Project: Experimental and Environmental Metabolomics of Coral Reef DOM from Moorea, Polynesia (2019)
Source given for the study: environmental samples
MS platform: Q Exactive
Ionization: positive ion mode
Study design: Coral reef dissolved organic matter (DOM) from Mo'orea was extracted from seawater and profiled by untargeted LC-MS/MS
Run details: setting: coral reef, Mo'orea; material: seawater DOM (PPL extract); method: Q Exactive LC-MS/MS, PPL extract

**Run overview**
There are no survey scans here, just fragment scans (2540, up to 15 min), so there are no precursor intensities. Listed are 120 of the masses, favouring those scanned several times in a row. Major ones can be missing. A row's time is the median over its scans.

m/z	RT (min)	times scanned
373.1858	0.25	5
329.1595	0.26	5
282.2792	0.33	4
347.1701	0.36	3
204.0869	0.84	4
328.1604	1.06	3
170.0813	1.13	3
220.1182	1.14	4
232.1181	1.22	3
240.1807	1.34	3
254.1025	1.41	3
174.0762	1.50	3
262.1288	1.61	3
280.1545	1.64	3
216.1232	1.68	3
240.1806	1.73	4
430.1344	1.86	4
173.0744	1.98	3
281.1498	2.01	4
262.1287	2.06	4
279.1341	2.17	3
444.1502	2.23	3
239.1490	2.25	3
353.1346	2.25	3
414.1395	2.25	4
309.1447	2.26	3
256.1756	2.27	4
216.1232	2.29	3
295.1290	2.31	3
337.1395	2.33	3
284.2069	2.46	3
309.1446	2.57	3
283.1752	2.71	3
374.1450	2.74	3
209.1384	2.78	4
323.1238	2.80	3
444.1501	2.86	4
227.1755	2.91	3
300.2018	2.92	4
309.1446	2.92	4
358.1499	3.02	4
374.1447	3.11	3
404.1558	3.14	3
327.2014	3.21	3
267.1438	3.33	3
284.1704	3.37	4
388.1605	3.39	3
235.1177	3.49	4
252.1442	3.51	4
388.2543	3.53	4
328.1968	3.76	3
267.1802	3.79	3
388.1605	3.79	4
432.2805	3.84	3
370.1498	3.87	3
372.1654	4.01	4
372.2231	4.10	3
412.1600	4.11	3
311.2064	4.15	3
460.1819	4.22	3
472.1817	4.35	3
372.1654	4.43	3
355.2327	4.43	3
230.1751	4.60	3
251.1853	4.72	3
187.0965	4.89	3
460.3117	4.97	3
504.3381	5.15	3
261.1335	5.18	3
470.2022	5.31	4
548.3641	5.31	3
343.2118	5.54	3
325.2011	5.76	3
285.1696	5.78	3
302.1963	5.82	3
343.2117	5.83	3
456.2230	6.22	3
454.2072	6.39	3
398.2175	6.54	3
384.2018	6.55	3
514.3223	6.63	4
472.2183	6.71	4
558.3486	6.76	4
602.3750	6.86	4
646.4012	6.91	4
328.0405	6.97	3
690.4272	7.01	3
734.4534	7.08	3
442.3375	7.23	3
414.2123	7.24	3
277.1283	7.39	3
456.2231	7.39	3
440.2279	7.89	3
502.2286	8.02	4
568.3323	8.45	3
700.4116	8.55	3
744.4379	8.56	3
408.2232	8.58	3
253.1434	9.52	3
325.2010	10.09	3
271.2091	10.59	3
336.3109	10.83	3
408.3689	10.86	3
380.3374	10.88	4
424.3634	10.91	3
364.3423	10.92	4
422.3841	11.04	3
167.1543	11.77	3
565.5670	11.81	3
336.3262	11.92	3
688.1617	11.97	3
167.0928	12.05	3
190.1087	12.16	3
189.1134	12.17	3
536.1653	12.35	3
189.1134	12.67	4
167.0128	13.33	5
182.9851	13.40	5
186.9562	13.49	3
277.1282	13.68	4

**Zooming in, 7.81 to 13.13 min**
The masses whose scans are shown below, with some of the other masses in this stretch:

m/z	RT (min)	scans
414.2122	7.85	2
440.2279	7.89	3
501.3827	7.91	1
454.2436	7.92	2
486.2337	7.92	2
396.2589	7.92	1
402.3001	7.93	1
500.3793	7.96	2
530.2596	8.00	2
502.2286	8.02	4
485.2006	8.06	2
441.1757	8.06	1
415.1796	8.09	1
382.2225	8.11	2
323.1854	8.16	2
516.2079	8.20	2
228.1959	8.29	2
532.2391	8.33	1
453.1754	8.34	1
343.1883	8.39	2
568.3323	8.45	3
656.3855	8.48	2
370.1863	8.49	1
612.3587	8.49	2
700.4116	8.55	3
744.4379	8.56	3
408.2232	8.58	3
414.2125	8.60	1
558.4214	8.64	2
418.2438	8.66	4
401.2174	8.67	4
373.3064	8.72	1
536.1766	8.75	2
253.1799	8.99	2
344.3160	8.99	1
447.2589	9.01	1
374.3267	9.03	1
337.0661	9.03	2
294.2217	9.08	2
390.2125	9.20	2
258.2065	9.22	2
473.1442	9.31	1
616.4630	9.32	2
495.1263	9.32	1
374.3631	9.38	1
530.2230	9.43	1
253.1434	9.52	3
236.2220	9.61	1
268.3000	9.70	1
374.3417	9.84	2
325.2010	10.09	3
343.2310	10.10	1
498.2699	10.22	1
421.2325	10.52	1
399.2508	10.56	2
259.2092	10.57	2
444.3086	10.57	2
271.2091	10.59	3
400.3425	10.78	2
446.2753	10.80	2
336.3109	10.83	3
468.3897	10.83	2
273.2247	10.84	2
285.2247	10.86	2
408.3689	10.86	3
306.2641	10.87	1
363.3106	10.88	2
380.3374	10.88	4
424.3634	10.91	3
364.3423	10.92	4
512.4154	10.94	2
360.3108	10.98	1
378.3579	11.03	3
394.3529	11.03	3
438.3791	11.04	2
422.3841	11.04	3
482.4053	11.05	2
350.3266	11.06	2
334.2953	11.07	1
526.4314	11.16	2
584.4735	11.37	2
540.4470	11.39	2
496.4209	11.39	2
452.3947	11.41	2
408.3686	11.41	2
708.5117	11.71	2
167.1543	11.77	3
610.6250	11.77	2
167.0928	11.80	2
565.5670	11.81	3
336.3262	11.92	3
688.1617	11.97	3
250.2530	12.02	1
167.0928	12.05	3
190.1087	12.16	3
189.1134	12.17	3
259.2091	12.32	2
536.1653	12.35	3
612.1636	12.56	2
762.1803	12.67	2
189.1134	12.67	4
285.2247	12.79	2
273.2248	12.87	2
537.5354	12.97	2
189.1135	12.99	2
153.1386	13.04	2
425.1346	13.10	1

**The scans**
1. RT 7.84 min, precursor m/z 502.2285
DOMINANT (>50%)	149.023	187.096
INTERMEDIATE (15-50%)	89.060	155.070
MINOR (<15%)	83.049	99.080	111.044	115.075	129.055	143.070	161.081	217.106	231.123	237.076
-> Ion C23H36NO11+, likely [M+NH4]+ of C23H32O11; structure open. Estimated probability 0.88.
Annotated peaks: 89.060 C4H9O2+ | 111.044 C6H7O2+ | 115.075 C6H11O2+ | 129.055 C6H9O3+ | 143.070 C7H11O3+ | 149.023 C8H5O3+ | 155.070 C8H11O3+ | 161.081 C7H13O4+ | 187.096 C9H15O4+ | 231.123 C11H19O5+

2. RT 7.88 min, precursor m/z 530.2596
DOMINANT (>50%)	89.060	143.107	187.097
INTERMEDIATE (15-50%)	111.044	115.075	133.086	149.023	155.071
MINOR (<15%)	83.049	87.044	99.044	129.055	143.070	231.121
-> Ion C25H40NO11+, likely [M+NH4]+ of C25H36O11; structure open. Estimated probability 0.81.
Annotated peaks: 83.049 C5H7O+ | 87.044 C4H7O2+ | 89.060 C4H9O2+ | 99.044 C5H7O2+ | 111.044 C6H7O2+ | 115.075 C6H11O2+ | 129.055 C6H9O3+ | 133.086 C6H13O3+ | 143.070 C7H11O3+ | 143.107 C8H15O2+ | 149.023 C8H5O3+ | 155.071 C8H11O3+ | 187.097 C9H15O4+

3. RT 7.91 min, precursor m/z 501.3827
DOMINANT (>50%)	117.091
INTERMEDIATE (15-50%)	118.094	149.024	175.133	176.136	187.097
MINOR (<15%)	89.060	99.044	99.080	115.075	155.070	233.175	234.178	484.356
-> Tentatively PPG (8), CC(O)COC(C)COC(C)COC(C)COC(C)COC(C)COC(C)COC(C)CO or a related isomer (C24H50O9, [M+NH4]+). The selected precursor is its M+1 isotope peak. Estimated probability 0.65.

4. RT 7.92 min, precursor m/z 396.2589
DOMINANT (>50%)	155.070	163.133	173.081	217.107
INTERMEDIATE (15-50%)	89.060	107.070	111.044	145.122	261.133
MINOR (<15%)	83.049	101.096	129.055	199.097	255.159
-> Ion C18H38NO8+, likely [M+NH4]+ of C18H34O8; structure open. Estimated probability 1.00.
Annotated peaks: 83.049 C5H7O+ | 89.060 C4H9O2+ | 101.096 C6H13O+ | 107.070 C4H11O3+ | 111.044 C6H7O2+ | 129.055 C6H9O3+ | 145.122 C8H17O2+ | 155.070 C8H11O3+ | 163.133 C8H19O3+ | 173.081 C8H13O4+ | 199.097 C10H15O4+ | 217.107 C10H17O5+
Chance of each structure for C18H34O8 [M+NH4]+: CCCCOCCOCCOC(=O)CCCCC(=O)OCCOCCO (in silico) (19%) | none of these (81%)

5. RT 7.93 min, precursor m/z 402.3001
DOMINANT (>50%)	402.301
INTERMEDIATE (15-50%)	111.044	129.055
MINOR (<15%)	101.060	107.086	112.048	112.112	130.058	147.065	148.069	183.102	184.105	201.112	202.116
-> Ion formula probably C25H40NO3+. This scan alone may not settle the call. Estimated probability 0.84.
Annotated peaks: 101.060 C5H9O2+ | 107.086 C8H11+ | 111.044 C6H7O2+ | 112.112 C7H14N+ | 129.055 C6H9O3+ | 183.102 C10H15O3+ | 402.301 C25H40NO3+ (precursor)

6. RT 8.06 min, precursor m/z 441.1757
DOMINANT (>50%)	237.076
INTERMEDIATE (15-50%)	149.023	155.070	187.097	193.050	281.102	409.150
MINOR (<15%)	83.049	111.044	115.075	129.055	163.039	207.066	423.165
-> Ion C21H29O10+, likely [M+H]+ of C21H28O10; structure open. Estimated probability 0.86.
Annotated peaks: 83.049 C5H7O+ | 111.044 C6H7O2+ | 115.075 C6H11O2+ | 129.055 C6H9O3+ | 149.023 C8H5O3+ | 155.070 C8H11O3+ | 163.039 C9H7O3+ | 187.097 C9H15O4+ | 193.050 C10H9O4+ | 207.066 C11H11O4+ | 237.076 C12H13O5+ | 281.102 C14H17O6+ | 409.150 C20H25O9+ loss of CH4O | 423.165 C21H27O9+ loss of H2O

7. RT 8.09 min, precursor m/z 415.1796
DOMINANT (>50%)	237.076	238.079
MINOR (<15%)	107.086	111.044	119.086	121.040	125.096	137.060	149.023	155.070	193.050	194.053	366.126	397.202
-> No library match. Ranked ion formulas (unconfirmed): C17H33N2NaO4PS+ 0.10. Low-mass fragments fit 137.060 C8H9O2+.

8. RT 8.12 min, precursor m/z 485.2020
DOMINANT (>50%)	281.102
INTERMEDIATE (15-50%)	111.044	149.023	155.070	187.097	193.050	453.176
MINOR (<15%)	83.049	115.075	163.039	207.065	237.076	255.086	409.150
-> Ion C23H33O11+, likely [M+H]+ of C23H32O11; structure open. Estimated probability 0.90.
Annotated peaks: 83.049 C5H7O+ | 111.044 C6H7O2+ | 115.075 C6H11O2+ | 149.023 C8H5O3+ | 155.070 C8H11O3+ | 163.039 C9H7O3+ | 187.097 C9H15O4+ | 193.050 C10H9O4+ | 207.065 C11H11O4+ | 237.076 C12H13O5+ | 255.086 C12H15O6+ | 281.102 C14H17O6+ | 409.150 C20H25O9+ loss of C3H8O2 | 453.176 C22H29O10+ loss of CH4O

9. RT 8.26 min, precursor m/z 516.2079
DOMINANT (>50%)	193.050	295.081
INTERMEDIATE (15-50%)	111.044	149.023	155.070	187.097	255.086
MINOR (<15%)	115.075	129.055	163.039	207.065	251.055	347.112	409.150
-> Ion C23H34NO12+, likely [M+NH4]+ of C23H30O12; structure open. Estimated probability 0.98.
Annotated peaks: 111.044 C6H7O2+ | 115.075 C6H11O2+ | 129.055 C6H9O3+ | 149.023 C8H5O3+ | 155.070 C8H11O3+ | 163.039 C9H7O3+ | 187.097 C9H15O4+ | 193.050 C10H9O4+ | 207.065 C11H11O4+ | 251.055 C12H11O6+ | 255.086 C12H15O6+ | 295.081 C14H15O7+ | 409.150 C20H25O9+

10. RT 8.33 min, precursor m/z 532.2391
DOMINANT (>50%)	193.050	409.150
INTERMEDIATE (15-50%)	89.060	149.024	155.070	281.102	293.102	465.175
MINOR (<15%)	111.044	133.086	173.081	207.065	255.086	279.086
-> Ion formula probably C24H38NO12+. Estimated probability 0.56.
Annotated peaks: 89.060 C4H9O2+ | 111.044 C6H7O2+ | 133.086 C6H13O3+ | 149.024 C8H5O3+ | 155.070 C8H11O3+ | 173.081 C8H13O4+ | 193.050 C10H9O4+ | 207.065 C11H11O4+ | 255.086 C12H15O6+ | 279.086 C14H15O6+ | 281.102 C14H17O6+ | 293.102 C15H17O6+ | 465.175 C23H29O10+

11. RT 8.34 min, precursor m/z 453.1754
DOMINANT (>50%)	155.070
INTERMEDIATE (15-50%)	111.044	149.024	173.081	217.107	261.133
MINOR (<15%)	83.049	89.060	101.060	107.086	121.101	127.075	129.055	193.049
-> Ion formula probably C22H29O10+. Estimated probability 0.85. Class: Carboxylic acids and derivatives.
Annotated peaks: 83.049 C5H7O+ | 89.060 C4H9O2+ | 101.060 C5H9O2+ | 107.086 C8H11+ | 111.044 C6H7O2+ | 121.101 C9H13+ | 127.075 C7H11O2+ | 129.055 C6H9O3+ | 149.024 C8H5O3+ | 155.070 C8H11O3+ | 173.081 C8H13O4+ | 193.049 C10H9O4+ | 217.107 C10H17O5+ | 261.133 C12H21O6+

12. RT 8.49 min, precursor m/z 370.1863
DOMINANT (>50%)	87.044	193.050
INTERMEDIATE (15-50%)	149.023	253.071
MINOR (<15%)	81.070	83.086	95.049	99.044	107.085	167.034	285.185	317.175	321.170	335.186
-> Ion C18H28NO7+, likely [M+NH4]+ of C18H24O7; structure open. Estimated probability 0.89. Class: Benzene and substituted derivatives.
Annotated peaks: 83.086 C6H11+ | 87.044 C4H7O2+ | 149.023 C8H5O3+ | 167.034 C8H7O4+ | 193.050 C10H9O4+ | 253.071 C12H13O6+

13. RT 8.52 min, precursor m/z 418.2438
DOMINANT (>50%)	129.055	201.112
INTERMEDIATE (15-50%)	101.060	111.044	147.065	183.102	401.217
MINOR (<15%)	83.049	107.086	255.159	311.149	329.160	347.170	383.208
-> C20H32O8, [M+NH4]+: (AA-BD)2 cylic or an isomer (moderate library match). O=C1CCCCC(=O)OCCCCOC(=O)CCCCC(=O)OCCCCO1.
Annotated peaks: 83.049 C5H7O+ | 101.060 C5H9O2+ | 111.044 C6H7O2+ | 129.055 C6H9O3+ | 147.065 C6H11O4+ | 183.102 C10H15O3+ | 201.112 C10H17O4+ | 255.159 C14H23O4+ | 401.217 C20H33O8+ loss of NH3

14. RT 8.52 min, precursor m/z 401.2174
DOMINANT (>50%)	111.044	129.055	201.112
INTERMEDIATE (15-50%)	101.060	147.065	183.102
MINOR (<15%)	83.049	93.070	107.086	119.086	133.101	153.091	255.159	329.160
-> Composition C20H33O8+; not identified further. Estimated probability 1.00.
Annotated peaks: 83.049 C5H7O+ | 101.060 C5H9O2+ | 111.044 C6H7O2+ | 129.055 C6H9O3+ | 147.065 C6H11O4+ | 183.102 C10H15O3+ | 201.112 C10H17O4+ | 255.159 C14H23O4+

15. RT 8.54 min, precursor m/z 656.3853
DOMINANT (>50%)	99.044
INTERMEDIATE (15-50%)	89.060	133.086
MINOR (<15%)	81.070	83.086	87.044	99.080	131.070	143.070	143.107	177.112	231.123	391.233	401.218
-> Ion C30H58NO14+, likely [M+NH4]+ of C30H54O14; structure open. Estimated probability 0.99.
Annotated peaks: 89.060 C4H9O2+ | 99.044 C5H7O2+ | 99.080 C6H11O+ | 133.086 C6H13O3+ | 143.070 C7H11O3+

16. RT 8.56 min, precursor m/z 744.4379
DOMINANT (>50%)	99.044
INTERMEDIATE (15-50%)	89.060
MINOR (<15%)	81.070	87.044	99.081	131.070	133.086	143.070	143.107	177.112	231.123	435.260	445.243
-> Ion C34H66NO16+, likely [M+NH4]+ of C34H62O16; structure open. Estimated probability 0.99.
Annotated peaks: 87.044 C4H7O2+ | 89.060 C4H9O2+ | 99.044 C5H7O2+ | 133.086 C6H13O3+ | 143.070 C7H11O3+

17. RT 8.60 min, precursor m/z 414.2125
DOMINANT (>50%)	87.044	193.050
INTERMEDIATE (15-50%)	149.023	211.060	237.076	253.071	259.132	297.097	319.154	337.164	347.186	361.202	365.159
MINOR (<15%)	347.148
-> Ion C20H32NO8+, likely [M+NH4]+ of C20H28O8; structure open. Estimated probability 0.92.
Annotated peaks: 87.044 C4H7O2+ | 149.023 C8H5O3+ | 193.050 C10H9O4+ | 211.060 C10H11O5+ | 237.076 C12H13O5+ | 253.071 C12H13O6+ | 297.097 C14H17O7+ | 319.154 C18H23O5+ | 337.164 C18H25O6+ loss of C2H7NO2 | 365.159 C19H25O7+

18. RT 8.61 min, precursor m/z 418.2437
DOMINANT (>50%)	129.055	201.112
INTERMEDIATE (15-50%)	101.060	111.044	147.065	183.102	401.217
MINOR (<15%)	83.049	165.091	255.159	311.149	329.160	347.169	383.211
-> C20H32O8, [M+NH4]+: (AA-BD)2 cylic or an isomer (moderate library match). O=C1CCCCC(=O)OCCCCOC(=O)CCCCC(=O)OCCCCO1.
Annotated peaks: 83.049 C5H7O+ | 101.060 C5H9O2+ | 111.044 C6H7O2+ | 129.055 C6H9O3+ | 147.065 C6H11O4+ | 183.102 C10H15O3+ | 201.112 C10H17O4+ | 255.159 C14H23O4+ | 401.217 C20H33O8+ loss of NH3

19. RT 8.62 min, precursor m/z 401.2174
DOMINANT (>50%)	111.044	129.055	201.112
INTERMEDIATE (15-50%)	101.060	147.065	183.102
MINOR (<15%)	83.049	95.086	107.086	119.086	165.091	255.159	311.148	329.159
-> Composition C20H33O8+; not identified further. Estimated probability 1.00. Class: Carboxylic acids and derivatives.
Annotated peaks: 83.049 C5H7O+ | 101.060 C5H9O2+ | 111.044 C6H7O2+ | 129.055 C6H9O3+ | 147.065 C6H11O4+ | 183.102 C10H15O3+ | 201.112 C10H17O4+ | 255.159 C14H23O4+

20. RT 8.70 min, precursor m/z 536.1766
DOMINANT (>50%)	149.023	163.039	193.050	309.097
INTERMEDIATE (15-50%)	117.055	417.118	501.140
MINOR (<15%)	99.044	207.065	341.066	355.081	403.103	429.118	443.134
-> Ion C25H30NO12+, likely [M+NH4]+ of C25H26O12; structure open. Estimated probability 0.99. Class: Carboxylic acids and derivatives.
Annotated peaks: 99.044 C5H7O2+ | 117.055 C5H9O3+ | 149.023 C8H5O3+ | 163.039 C9H7O3+ | 193.050 C10H9O4+ | 207.065 C11H11O4+ | 309.097 C15H17O7+ | 341.066 C18H13O7+ | 355.081 C19H15O7+ | 403.103 C20H19O9+ | 417.118 C21H21O9+ | 429.118 C22H21O9+ | 443.134 C23H23O9+ loss of C2H7NO3 | 501.140 C25H25O11+ loss of H2O + NH3

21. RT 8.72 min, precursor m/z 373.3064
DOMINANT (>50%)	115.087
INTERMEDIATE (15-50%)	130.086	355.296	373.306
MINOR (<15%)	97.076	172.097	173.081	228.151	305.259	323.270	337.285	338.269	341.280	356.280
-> Ion C20H41N2O4+, likely [M+H]+ of C20H40N2O4; structure open. Estimated probability 1.00. Class: Carboxylic acids and derivatives.
Annotated peaks: 97.076 C5H9N2+ | 115.087 C5H11N2O+ | 130.086 C6H12NO2+ | 172.097 C8H14NO3+ | 173.081 C8H13O4+ | 305.259 C19H33N2O+ | 323.270 C19H35N2O2+ | 341.280 C19H37N2O3+ loss of CH4O | 355.296 C20H39N2O3+ loss of H2O | 356.280 C20H38NO4+ loss of NH3 | 373.306 C20H41N2O4+ (precursor)
Chance of each structure for C20H40N2O4 [M+H]+: CCCCCCCCCCCCC(O)CC(=O)NC(CCCN)C(=O)O (in silico) (6%) | none of these (94%)

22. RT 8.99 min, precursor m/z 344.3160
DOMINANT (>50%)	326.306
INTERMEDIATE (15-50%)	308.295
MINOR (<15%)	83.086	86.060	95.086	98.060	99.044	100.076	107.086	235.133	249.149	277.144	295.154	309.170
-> Ion C20H42NO3+, likely [M+H]+ of C20H41NO3; structure open. Estimated probability 1.00.
Annotated peaks: 86.060 C4H8NO+ | 98.060 C5H8NO+ | 99.044 C5H7O2+ | 100.076 C5H10NO+ | 308.295 C20H38NO+ loss of 2 H2O | 326.306 C20H40NO2+ loss of H2O

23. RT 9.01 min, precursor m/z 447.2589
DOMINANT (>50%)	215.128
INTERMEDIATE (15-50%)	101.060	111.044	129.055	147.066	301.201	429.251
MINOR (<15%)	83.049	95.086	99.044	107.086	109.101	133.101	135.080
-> Ion C22H39O9+, likely [M+H]+ of C22H38O9; structure open. Estimated probability 0.87.
Annotated peaks: 83.049 C5H7O+ | 95.086 C7H11+ | 99.044 C5H7O2+ | 101.060 C5H9O2+ | 107.086 C8H11+ | 109.101 C8H13+ | 111.044 C6H7O2+ | 129.055 C6H9O3+ | 133.101 C10H13+ | 135.080 C9H11O+ | 147.066 C6H11O4+ | 215.128 C11H19O4+ | 301.201 C16H29O5+
Chance of each structure for C22H38O9 [M+H]+: CC(C)(COCC(C)(C)COC(=O)CCCCC(=O)O)COC(=O)CCCCC(=O)O (in silico) (14%) | CC(C)(CCOC(=O)CCCCC(=O)O)OCCC(C)(C)OC(=O)CCCCC(=O)O (5%) | none of these (81%)

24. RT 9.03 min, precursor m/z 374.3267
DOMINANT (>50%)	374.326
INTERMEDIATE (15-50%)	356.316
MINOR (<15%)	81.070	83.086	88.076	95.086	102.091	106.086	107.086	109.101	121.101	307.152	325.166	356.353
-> Composition C21H44NO4+; not identified further. Estimated probability 0.98.
Annotated peaks: 81.070 C6H9+ | 83.086 C6H11+ | 95.086 C7H11+ | 107.086 C8H11+ | 109.101 C8H13+ | 121.101 C9H13+ | 356.316 C21H42NO3+ loss of H2O | 374.326 C21H44NO4+ (precursor)

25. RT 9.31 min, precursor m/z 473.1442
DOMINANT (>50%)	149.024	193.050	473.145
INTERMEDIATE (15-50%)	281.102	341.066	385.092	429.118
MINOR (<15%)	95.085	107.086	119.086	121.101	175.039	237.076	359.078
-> Composition C24H25O10+; not identified further. Estimated probability 1.00. Class: Carboxylic acids and derivatives.
Annotated peaks: 95.085 C7H11+ | 107.086 C8H11+ | 119.086 C9H11+ | 121.101 C9H13+ | 149.024 C8H5O3+ | 175.039 C10H7O3+ | 193.050 C10H9O4+ | 237.076 C12H13O5+ | 281.102 C14H17O6+ | 341.066 C18H13O7+ | 385.092 C20H17O8+ loss of C4H8O2 | 429.118 C22H21O9+ loss of C2H4O | 473.145 C24H25O10+ (precursor)

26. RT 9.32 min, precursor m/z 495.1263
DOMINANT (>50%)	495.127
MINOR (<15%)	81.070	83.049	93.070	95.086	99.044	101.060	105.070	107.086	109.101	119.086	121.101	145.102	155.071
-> Ion C24H24NaO10+, likely [M+Na]+ of C24H24O10; structure open. Estimated probability 0.92. Class: Carboxylic acids and derivatives. This ion alone may not settle the call.
Annotated peaks: 81.070 C6H9+ | 83.049 C5H7O+ | 93.070 C7H9+ | 95.086 C7H11+ | 99.044 C5H7O2+ | 101.060 C5H9O2+ | 105.070 C8H9+ | 107.086 C8H11+ | 109.101 C8H13+ | 119.086 C9H11+ | 121.101 C9H13+ | 145.102 C11H13+ | 155.071 C8H11O3+ | 495.127 C24H24NaO10+ (precursor)

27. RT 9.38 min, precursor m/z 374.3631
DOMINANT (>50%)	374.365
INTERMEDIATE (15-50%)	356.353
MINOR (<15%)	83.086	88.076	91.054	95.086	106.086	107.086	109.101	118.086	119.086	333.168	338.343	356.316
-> Ion C22H48NO3+, likely [M+H]+ of C22H47NO3; structure open. Estimated probability 0.79.
Annotated peaks: 83.086 C6H11+ | 88.076 C4H10NO+ | 91.054 C7H7+ | 95.086 C7H11+ | 106.086 C4H12NO2+ | 107.086 C8H11+ | 109.101 C8H13+ | 118.086 C5H12NO2+ | 119.086 C9H11+ | 338.343 C22H44NO+ loss of 2 H2O | 356.353 C22H46NO2+ loss of H2O | 374.365 C22H48NO3+ (precursor)

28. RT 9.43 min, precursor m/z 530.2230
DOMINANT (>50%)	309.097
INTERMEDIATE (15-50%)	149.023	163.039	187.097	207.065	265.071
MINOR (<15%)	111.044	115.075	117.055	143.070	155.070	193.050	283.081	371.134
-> Ion C24H36NO12+, likely [M+NH4]+ of C24H32O12; structure open. Estimated probability 0.99.
Annotated peaks: 111.044 C6H7O2+ | 115.075 C6H11O2+ | 117.055 C5H9O3+ | 143.070 C7H11O3+ | 149.023 C8H5O3+ | 155.070 C8H11O3+ | 163.039 C9H7O3+ | 187.097 C9H15O4+ | 193.050 C10H9O4+ | 207.065 C11H11O4+ | 265.071 C13H13O6+ | 283.081 C13H15O7+ | 309.097 C15H17O7+ | 371.134 C17H23O9+

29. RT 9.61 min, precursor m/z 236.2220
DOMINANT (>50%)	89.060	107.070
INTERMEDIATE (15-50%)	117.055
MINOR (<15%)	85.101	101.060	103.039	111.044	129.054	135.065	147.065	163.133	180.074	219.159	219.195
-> Ion C12H30NO3+, likely [M+NH4]+ of C12H26O3; structure open. Estimated probability 0.98.
Annotated peaks: 107.070 C4H11O3+ | 219.195 C12H27O3+ loss of NH3
Chance of each structure for C12H26O3 [M+NH4]+: 2-(2-octoxyethoxy)ethanol, CCCCCCCCOCCOCCO (17%) | none of these (83%)

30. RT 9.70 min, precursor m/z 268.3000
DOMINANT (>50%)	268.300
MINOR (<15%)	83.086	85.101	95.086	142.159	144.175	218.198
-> Ion C18H38N+, likely [M+H]+ of C18H37N; structure open. Estimated probability 0.95. Class: Organonitrogen compounds.
Annotated peaks: 83.086 C6H11+ | 85.101 C6H13+ | 95.086 C7H11+ | 142.159 C9H20N+ | 144.175 C9H22N+ | 268.300 C18H38N+ (precursor)
Chance of each structure for C18H37N [M+H]+: Oleylamine, CCCCCCCCC=CCCCCCCCCN (14%) | N-[(E)-non-4-enyl]nonan-1-amine, CCCCC=CCCCNCCCCCCCCC (3%) | none of these (83%)

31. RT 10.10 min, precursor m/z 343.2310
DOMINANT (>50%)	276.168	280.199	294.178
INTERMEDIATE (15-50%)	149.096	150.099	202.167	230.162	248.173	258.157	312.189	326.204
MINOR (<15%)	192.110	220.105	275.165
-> Ion formula probably C18H32NO5+. The selected precursor is its M+1 isotope peak.

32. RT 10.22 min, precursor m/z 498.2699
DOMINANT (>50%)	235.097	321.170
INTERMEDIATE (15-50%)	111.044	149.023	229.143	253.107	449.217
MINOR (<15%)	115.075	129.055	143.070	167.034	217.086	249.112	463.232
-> Ion C25H40NO9+, likely [M+NH4]+ of C25H36O9; structure open. Estimated probability 0.77.
Annotated peaks: 111.044 C6H7O2+ | 115.075 C6H11O2+ | 129.055 C6H9O3+ | 143.070 C7H11O3+ | 149.023 C8H5O3+ | 167.034 C8H7O4+ | 217.086 C13H13O3+ | 229.143 C12H21O4+ | 235.097 C13H15O4+ | 249.112 C14H17O4+ | 253.107 C13H17O5+ | 321.170 C18H25O5+ | 449.217 C24H33O8+ | 463.232 C25H35O8+ loss of H2O + NH3

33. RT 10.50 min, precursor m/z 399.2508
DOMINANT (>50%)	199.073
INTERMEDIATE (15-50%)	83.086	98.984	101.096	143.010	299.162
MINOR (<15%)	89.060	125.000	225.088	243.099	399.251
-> [M+H]+ of Tri(butoxyethyl)phosphate (C18H39O7P); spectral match. CCCCOCCOP(=O)(OCCOCCCC)OCCOCCCC.
Annotated peaks: 83.086 C6H11+ | 98.984 H4O4P+ | 101.096 C6H13O+ (piece *CCOCCCC) | 125.000 C2H6O4P+ | 143.010 C2H8O5P+ | 199.073 C6H16O5P+ | 225.088 C8H18O5P+ | 243.099 C8H20O6P+ | 299.162 C12H28O6P+ (piece *OP(=O)(OCCOCCCC)OCCOCCCC) | 399.251 C18H40O7P+ (precursor)

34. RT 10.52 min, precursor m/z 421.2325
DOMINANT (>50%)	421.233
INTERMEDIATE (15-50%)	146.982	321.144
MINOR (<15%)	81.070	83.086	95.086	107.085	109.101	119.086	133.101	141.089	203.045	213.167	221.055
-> Appears at about the same time as scan 33, and the two masses fit one molecule, C18H39O7P, as [M+H]+ there and [M+Na]+ here. That would make the ion C18H39NaO7P+.
Annotated peaks: 83.086 C6H11+ | 141.089 C6H14NaO2+ | 146.982 C2H5NaO4P+ | 203.045 C6H13NaO4P+ | 221.055 C6H15NaO5P+ | 321.144 C12H27NaO6P+ | 421.233 C18H39NaO7P+ (precursor)
Chance of each structure for C18H39O7P [M+Na]+: Tri(butoxyethyl)phosphate, CCCCOCCOP(=O)(OCCOCCCC)OCCOCCCC (17%) | none of these (83%)

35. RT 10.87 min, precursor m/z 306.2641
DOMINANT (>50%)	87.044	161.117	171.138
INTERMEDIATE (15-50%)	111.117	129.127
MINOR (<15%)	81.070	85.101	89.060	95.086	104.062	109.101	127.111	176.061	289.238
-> Ion C16H36NO4+, likely [M+NH4]+ of C16H32O4; structure open. Estimated probability 0.85.
Annotated peaks: 81.070 C6H9+ | 85.101 C6H13+ | 87.044 C4H7O2+ | 95.086 C7H11+ | 109.101 C8H13+ | 111.117 C8H15+ | 127.111 C8H15O+ | 129.127 C8H17O+ | 161.117 C8H17O3+ | 289.238 C16H33O4+ loss of NH3

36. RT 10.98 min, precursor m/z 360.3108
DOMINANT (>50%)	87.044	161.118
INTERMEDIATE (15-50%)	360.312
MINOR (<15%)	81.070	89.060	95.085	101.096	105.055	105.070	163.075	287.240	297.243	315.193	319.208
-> Ion formula probably C20H42NO4+. This ion alone may not settle the call. Estimated probability 0.80.
Annotated peaks: 81.070 C6H9+ | 87.044 C4H7O2+ | 95.085 C7H11+ | 105.055 C4H9O3+ | 161.118 C8H17O3+ | 360.312 C20H42NO4+ (precursor)

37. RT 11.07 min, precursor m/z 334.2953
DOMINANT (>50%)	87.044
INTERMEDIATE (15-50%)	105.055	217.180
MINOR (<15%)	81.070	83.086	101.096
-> Composition C18H40NO4+; not identified further. Estimated probability 0.99.
Annotated peaks: 83.086 C6H11+ | 87.044 C4H7O2+ | 105.055 C4H9O3+ | 217.180 C12H25O3+

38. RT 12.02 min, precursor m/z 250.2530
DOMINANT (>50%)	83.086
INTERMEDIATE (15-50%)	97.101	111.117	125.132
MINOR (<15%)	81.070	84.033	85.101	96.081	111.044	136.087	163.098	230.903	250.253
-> Composition C17H32N+; not identified further. Estimated probability 1.00.
Annotated peaks: 83.086 C6H11+ | 85.101 C6H13+ | 97.101 C7H13+ | 111.117 C8H15+ | 125.132 C9H17+ | 250.253 C17H32N+ (precursor)

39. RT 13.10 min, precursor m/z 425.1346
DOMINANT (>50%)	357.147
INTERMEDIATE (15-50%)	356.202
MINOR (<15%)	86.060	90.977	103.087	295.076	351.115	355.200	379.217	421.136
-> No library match. No confident formula. Low-mass fragments fit 103.087 C4H11N2O+, 86.060 C4H8NO+.

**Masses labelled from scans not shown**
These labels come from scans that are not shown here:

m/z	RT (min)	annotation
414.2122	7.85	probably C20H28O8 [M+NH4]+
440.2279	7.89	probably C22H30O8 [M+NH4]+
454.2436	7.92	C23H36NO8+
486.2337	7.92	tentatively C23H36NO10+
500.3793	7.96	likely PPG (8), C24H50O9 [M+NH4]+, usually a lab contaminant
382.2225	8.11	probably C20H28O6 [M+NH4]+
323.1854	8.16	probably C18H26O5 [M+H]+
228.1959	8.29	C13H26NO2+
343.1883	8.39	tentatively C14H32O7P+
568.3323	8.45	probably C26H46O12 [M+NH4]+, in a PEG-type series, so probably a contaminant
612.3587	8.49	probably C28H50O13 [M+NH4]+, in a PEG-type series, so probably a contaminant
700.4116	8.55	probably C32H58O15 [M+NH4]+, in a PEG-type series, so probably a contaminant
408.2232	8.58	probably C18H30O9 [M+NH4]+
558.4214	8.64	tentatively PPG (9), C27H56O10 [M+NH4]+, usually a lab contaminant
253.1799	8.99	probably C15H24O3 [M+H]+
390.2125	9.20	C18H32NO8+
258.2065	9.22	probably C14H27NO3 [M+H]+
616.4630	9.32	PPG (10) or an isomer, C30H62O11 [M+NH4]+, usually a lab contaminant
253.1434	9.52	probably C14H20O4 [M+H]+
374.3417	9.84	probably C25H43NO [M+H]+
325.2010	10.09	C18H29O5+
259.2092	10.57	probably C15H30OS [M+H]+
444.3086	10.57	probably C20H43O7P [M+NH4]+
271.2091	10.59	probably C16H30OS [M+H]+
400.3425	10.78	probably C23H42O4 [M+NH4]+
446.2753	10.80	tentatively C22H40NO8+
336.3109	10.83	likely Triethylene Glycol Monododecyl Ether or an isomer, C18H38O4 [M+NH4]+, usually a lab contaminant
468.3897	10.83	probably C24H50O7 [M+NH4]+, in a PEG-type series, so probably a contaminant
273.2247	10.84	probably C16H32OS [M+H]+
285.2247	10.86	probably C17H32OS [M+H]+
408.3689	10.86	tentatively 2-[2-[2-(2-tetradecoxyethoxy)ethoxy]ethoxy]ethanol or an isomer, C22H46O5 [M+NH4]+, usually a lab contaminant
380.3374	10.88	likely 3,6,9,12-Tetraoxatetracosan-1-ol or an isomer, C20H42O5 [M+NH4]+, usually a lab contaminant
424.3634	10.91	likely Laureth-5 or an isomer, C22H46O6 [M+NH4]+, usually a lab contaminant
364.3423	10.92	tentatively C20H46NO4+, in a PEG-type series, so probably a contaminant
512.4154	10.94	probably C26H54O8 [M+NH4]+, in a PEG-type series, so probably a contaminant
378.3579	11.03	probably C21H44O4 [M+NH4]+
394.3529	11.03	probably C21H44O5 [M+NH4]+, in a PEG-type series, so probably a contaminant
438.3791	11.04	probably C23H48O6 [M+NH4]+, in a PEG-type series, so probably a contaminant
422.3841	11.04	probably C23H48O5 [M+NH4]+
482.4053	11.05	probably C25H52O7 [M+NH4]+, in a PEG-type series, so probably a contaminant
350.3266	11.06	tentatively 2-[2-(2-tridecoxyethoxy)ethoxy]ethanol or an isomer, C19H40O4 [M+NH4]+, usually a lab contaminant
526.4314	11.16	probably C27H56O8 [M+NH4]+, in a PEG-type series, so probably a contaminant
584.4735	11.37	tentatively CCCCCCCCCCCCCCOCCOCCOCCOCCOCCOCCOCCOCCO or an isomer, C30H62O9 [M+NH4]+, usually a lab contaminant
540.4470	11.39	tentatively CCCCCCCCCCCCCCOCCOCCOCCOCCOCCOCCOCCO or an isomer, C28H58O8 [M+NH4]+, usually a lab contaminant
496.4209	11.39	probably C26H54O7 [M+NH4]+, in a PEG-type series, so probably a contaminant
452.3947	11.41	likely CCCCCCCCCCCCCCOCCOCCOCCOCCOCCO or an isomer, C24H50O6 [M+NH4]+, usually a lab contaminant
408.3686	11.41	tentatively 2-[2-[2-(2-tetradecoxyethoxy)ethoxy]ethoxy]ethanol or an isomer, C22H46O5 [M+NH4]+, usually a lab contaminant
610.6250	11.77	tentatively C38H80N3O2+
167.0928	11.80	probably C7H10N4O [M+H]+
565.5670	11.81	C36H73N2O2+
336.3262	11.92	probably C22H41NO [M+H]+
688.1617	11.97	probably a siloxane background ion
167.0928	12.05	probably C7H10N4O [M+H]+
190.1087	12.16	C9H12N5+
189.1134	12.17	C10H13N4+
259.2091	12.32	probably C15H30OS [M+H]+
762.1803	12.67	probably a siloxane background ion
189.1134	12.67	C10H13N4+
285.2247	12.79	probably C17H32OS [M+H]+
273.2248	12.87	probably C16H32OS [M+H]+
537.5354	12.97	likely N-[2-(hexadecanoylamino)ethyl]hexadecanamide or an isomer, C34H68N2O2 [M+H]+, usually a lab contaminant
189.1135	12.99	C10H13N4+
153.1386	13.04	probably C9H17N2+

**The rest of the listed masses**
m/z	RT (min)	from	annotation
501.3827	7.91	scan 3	perhaps an isotope peak of C24H54NO9+
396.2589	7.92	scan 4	probably C18H34O8 [M+NH4]+
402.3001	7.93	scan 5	tentatively C25H40NO3+
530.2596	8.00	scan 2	probably C25H36O11 [M+NH4]+
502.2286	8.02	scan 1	probably C23H32O11 [M+NH4]+
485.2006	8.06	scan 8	probably C23H32O11 [M+H]+
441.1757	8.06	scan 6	probably C21H28O10 [M+H]+
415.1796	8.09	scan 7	unassigned
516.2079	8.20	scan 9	probably C23H30O12 [M+NH4]+
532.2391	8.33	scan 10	tentatively C24H38NO12+
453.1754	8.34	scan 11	tentatively C22H29O10+
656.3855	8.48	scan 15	probably C30H54O14 [M+NH4]+, in a PEG-type series, so probably a contaminant
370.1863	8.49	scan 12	probably C18H24O7 [M+NH4]+
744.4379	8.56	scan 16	probably C34H62O16 [M+NH4]+, in a PEG-type series, so probably a contaminant
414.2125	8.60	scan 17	probably C20H28O8 [M+NH4]+
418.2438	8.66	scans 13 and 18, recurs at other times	tentatively (AA-BD)2 cylic or an isomer, C20H32O8 [M+NH4]+, usually a lab contaminant (perhaps background, or a peak's tail)
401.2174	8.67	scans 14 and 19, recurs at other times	C20H33O8+ (perhaps background, or a peak's tail)
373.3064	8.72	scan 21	probably C20H40N2O4 [M+H]+
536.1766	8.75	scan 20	probably C25H26O12 [M+NH4]+
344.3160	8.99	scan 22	probably C20H41NO3 [M+H]+
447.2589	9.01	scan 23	probably C22H38O9 [M+H]+
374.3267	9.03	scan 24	C21H44NO4+
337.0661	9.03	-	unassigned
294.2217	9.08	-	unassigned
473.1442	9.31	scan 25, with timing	probably [M+H]+ of the molecule that gives 495.1263 (C24H24O10)
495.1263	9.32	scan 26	probably C24H24O10 [M+Na]+
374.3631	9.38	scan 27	probably C22H47NO3 [M+H]+
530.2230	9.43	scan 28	probably C24H32O12 [M+NH4]+
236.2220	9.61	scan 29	probably C12H26O3 [M+NH4]+
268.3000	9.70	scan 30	probably C18H37N [M+H]+
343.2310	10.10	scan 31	perhaps an isotope peak of C18H32NO5+
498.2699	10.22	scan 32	probably C25H36O9 [M+NH4]+
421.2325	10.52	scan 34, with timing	probably [M+Na]+ of the molecule that gives 399.2508 (putatively Tri(butoxyethyl)phosphate), usually a lab contaminant
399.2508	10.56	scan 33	putatively Tri(butoxyethyl)phosphate, C18H39O7P [M+H]+, usually a lab contaminant
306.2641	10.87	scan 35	probably C16H32O4 [M+NH4]+
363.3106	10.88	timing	probably [M+H]+ of the molecule that gives 380.3374 (likely 3,6,9,12-Tetraoxatetracosan-1-ol or an isomer), usually a lab contaminant
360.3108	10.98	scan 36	tentatively C20H42NO4+
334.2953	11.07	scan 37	C18H40NO4+
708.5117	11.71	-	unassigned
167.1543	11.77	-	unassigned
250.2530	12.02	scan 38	C17H32N+
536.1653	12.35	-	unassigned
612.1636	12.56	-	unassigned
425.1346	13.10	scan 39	unassigned

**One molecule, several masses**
- At 9.32 min, 2 masses probably come from one molecule, C24H24O10: 495.1263 [M+Na]+ and 473.1442 [M+H]+.
- At 10.56 min, 2 masses probably come from one molecule, putatively Tri(butoxyethyl)phosphate (C18H39O7P), usually a lab contaminant: 399.2508 [M+H]+ and 421.2325 [M+Na]+.
- At 10.88 min, 2 masses probably come from one molecule, likely 3,6,9,12-Tetraoxatetracosan-1-ol or an isomer (C20H42O5), usually a lab contaminant: 380.3374 [M+NH4]+ and 363.3106 [M+H]+.